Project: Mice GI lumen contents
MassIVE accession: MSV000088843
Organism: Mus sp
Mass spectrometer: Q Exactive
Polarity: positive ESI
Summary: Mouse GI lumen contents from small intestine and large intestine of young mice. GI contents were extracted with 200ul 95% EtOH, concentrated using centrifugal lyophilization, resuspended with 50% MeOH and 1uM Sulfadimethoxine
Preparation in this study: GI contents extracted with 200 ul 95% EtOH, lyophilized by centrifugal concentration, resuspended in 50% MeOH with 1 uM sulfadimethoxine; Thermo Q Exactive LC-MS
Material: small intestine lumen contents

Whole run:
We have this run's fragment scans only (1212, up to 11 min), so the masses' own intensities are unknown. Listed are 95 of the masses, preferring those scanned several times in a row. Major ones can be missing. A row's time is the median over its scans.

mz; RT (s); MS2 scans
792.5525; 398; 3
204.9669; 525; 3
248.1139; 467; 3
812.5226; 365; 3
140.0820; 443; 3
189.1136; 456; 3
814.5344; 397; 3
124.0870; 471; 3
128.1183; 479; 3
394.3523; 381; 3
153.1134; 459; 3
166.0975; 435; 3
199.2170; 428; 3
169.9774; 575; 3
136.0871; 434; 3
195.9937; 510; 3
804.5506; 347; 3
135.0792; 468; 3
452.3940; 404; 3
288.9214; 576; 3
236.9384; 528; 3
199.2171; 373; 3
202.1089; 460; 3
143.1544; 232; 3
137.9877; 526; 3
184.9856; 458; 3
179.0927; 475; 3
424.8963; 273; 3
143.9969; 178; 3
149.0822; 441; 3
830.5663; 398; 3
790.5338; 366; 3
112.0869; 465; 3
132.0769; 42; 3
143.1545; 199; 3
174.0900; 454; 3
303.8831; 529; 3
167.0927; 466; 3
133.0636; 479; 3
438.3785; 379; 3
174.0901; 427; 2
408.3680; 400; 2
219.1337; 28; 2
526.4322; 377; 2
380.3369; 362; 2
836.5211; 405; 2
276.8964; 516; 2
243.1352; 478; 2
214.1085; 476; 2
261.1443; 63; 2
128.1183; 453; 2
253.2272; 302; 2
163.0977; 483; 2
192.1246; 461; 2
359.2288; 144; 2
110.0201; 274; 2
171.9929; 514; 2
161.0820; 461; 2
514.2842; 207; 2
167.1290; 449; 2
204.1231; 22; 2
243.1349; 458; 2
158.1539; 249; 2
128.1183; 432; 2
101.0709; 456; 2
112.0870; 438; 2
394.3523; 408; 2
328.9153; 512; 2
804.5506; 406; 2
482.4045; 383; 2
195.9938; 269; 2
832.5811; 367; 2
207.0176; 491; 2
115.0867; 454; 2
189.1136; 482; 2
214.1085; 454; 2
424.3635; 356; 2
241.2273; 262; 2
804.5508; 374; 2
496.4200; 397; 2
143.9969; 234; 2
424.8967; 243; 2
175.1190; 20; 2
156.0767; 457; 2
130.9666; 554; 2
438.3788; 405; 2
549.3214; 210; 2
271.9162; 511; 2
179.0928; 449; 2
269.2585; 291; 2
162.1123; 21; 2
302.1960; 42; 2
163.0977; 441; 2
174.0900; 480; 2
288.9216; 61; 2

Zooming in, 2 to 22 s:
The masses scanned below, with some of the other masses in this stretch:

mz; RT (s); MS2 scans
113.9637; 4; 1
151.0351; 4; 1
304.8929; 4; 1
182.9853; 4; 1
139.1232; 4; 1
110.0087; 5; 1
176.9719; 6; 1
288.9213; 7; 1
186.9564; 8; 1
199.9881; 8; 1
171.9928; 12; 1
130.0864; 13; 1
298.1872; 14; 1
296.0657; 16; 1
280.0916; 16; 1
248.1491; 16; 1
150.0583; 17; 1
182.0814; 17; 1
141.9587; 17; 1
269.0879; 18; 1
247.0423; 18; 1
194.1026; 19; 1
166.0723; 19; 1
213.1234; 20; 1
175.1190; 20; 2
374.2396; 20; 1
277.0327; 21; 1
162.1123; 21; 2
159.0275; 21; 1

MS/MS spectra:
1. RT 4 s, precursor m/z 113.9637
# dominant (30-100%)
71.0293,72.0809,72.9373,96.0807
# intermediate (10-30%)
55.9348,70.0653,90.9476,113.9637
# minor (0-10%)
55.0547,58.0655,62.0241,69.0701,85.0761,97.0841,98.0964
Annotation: Reads as iron adduct ion (FeC2H4NO+). This scan alone may not settle the call. Confidence 0.95.

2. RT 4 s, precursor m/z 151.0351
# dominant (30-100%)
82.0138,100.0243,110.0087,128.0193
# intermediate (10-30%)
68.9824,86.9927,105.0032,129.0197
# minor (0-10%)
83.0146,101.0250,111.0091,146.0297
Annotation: Reads as magnesium adduct ion (MgC5H7N2O2+). Confidence 0.79.

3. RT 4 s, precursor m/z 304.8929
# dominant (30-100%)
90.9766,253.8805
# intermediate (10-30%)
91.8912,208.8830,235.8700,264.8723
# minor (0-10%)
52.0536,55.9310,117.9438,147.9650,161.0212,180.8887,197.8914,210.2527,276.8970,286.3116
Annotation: Reads as inorganic or metal-containing ion. Confidence 0.80.

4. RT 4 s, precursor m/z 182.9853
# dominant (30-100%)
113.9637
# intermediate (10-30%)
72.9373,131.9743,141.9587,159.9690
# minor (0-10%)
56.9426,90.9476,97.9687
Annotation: Reads as inorganic or metal-containing ion. Confidence 0.80.

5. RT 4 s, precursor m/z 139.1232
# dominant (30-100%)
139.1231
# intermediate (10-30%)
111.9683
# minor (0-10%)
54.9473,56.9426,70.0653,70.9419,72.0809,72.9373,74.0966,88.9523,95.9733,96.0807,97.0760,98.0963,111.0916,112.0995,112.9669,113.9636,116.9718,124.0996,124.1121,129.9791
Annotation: Best ion formula, uncertain: C8H15N2+. This spectrum alone may not be enough to confirm it.

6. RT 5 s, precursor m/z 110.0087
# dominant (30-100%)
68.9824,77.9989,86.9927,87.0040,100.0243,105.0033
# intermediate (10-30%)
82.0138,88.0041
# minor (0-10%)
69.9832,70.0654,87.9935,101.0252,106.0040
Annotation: Reads as magnesium adduct ion (MgC3H4NO2+). Confidence 0.96.

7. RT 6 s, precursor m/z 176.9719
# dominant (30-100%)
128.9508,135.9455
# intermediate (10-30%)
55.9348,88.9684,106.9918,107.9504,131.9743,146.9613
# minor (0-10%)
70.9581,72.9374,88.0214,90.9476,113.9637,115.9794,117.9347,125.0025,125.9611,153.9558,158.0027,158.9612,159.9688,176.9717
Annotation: Reads as inorganic or metal-containing ion. Confidence 0.80.

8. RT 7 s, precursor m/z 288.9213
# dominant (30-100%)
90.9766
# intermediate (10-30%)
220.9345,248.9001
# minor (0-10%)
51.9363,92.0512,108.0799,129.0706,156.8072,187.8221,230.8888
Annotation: Reads as inorganic or metal-containing ion. Confidence 0.80.

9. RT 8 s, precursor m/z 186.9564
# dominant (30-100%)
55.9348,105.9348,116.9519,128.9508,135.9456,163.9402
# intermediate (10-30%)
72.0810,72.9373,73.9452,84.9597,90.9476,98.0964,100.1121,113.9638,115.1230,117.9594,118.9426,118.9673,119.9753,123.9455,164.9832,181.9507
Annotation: Reads as inorganic or metal-containing ion. Confidence 0.80.

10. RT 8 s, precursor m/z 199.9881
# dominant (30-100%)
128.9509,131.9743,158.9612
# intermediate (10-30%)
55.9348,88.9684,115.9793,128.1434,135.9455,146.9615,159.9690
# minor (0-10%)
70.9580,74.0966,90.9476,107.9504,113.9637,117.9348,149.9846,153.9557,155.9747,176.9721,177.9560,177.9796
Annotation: Reads as inorganic or metal-containing ion. Confidence 0.80.

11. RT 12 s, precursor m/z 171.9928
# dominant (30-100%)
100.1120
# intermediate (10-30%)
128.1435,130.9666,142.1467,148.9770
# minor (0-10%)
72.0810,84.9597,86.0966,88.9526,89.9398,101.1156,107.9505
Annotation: Reads as inorganic or metal-containing ion. Confidence 0.80.

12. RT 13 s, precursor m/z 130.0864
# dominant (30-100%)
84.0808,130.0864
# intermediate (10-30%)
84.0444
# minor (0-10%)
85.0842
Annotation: [M+H]+ of C6H11NO2; best candidate, uncertain: Pipecolic acid, O=C(O)C1CCCCN1. Confidence 0.70.
Peaks: 84.0444 = C4H6NO+ loss of C2H6O; 84.0808 = C5H10N+ loss of CH2O2; 130.0864 = precursor
Ranked candidates for C6H11NO2 [M+H]+: 0.70 Pipecolic acid, O=C(O)C1CCCCN1; 0.30 not listed

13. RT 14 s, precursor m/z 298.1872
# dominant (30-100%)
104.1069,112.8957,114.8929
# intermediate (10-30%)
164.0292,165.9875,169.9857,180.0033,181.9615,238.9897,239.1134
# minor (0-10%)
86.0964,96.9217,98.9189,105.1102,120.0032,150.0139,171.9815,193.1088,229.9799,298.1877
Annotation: Best ion formula, uncertain: C13H24N5O3+. This scan alone may not settle the call. Some main peaks are unassigned, so the spectrum may be mixed.

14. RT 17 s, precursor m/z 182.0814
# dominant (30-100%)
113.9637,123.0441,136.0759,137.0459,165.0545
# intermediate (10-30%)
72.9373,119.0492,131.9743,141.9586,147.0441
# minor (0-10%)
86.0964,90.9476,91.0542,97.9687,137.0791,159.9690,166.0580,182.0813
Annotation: [M+H]+ of C9H11NO3: Tyrosine, NC(Cc1ccc(O)cc1)C(=O)O.

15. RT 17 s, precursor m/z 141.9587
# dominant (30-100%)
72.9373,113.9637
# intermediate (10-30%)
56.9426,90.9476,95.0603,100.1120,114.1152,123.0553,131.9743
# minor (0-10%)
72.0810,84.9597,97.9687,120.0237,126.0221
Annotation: Reads as inorganic or metal-containing ion. Confidence 0.80.

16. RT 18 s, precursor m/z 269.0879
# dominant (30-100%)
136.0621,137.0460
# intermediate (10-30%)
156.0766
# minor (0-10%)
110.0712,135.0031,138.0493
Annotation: [M+H]+ of C10H12N4O5, probably Inosine, O=c1nc[nH]c2c1ncn2C1OC(CO)C(O)C1O. Confidence 0.88.
Peaks: 110.0712 = C5H8N3+; 135.0031 = C2H3N2O5+; 137.0460 = C5H5N4O+ (piece *n1cnc2c(=O)nc[nH]c21); 156.0766 = C6H10N3O2+
Ranked candidates for C10H12N4O5 [M+H]+: 0.88 Inosine, O=c1nc[nH]c2c1ncn2C1OC(CO)C(O)C1O; 0.12 not listed

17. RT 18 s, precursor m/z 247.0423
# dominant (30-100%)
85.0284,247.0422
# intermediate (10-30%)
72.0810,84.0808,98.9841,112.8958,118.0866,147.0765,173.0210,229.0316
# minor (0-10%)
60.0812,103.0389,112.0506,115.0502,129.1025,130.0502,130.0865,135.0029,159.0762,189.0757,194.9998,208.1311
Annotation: Neutral losses: H2O to 229.0316. Small ions: 115.0502 C4H7N2O2+, 112.0506 C4H6N3O+, 103.0389 C4H7O3+, 85.0284 C4H5O2+.

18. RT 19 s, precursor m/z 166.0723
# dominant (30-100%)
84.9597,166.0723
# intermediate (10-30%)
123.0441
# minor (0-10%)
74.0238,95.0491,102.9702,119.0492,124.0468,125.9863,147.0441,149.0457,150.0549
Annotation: C6H8N5O+; most likely C6H7N5O as [M+H]+. No structure assigned.

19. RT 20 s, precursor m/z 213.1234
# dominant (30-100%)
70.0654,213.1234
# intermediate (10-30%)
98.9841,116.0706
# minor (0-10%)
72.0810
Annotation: Tentatively Pro-Pro, O=C(O)C1CCCN1C(=O)C1CCCN1 or a related isomer (C10H16N2O3, [M+H]+). Confidence 0.58. Class: Carboxylic acids and derivatives.
Peaks: 70.0654 = C4H8N+; 72.0810 = C4H10N+; 116.0706 = C5H10NO2+ loss of C5H7NO; 213.1234 = precursor

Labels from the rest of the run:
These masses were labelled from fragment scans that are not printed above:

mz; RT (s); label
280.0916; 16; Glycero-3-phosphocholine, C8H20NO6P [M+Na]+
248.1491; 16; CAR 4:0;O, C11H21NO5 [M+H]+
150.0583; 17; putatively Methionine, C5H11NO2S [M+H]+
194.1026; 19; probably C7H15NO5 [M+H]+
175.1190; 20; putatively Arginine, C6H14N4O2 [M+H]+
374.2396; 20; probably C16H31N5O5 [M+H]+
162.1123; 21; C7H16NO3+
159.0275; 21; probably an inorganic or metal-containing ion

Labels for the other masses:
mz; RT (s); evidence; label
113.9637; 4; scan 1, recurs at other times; probably an iron adduct ion (perhaps background, or a peak's tail)
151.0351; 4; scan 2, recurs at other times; probably a magnesium adduct ion (perhaps background, or a peak's tail)
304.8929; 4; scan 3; probably an inorganic or metal-containing ion
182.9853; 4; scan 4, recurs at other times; probably an inorganic or metal-containing ion (perhaps background, or a peak's tail)
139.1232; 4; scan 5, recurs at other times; tentatively C8H15N2+ (perhaps background, or a peak's tail)
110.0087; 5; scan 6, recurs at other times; probably a magnesium adduct ion (perhaps background, or a peak's tail)
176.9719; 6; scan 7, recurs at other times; probably an inorganic or metal-containing ion (perhaps background, or a peak's tail)
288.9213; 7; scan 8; probably an inorganic or metal-containing ion
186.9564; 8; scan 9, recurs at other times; probably an inorganic or metal-containing ion (perhaps background, or a peak's tail)
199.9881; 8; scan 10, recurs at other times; probably an inorganic or metal-containing ion (perhaps background, or a peak's tail)
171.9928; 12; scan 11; probably an inorganic or metal-containing ion
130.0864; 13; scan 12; tentatively Pipecolic acid, C6H11NO2 [M+H]+
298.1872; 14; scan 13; tentatively C13H24N5O3+ (the spectrum may be mixed)
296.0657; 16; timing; probably [M+K]+ of the molecule that gives 280.0916 (Glycero-3-phosphocholine)
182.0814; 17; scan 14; likely Tyrosine, C9H11NO3 [M+H]+
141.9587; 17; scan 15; probably an inorganic or metal-containing ion
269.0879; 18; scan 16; likely Inosine, C10H12N4O5 [M+H]+
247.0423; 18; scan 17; unknown
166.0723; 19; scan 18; probably C6H7N5O [M+H]+
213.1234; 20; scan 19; tentatively Pro-Pro or an isomer, C10H16N2O3 [M+H]+
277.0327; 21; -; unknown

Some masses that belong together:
- At 16 s, 2 masses probably come from one molecule, Glycero-3-phosphocholine (C8H20NO6P): 280.0916 [M+Na]+ and 296.0657 [M+K]+.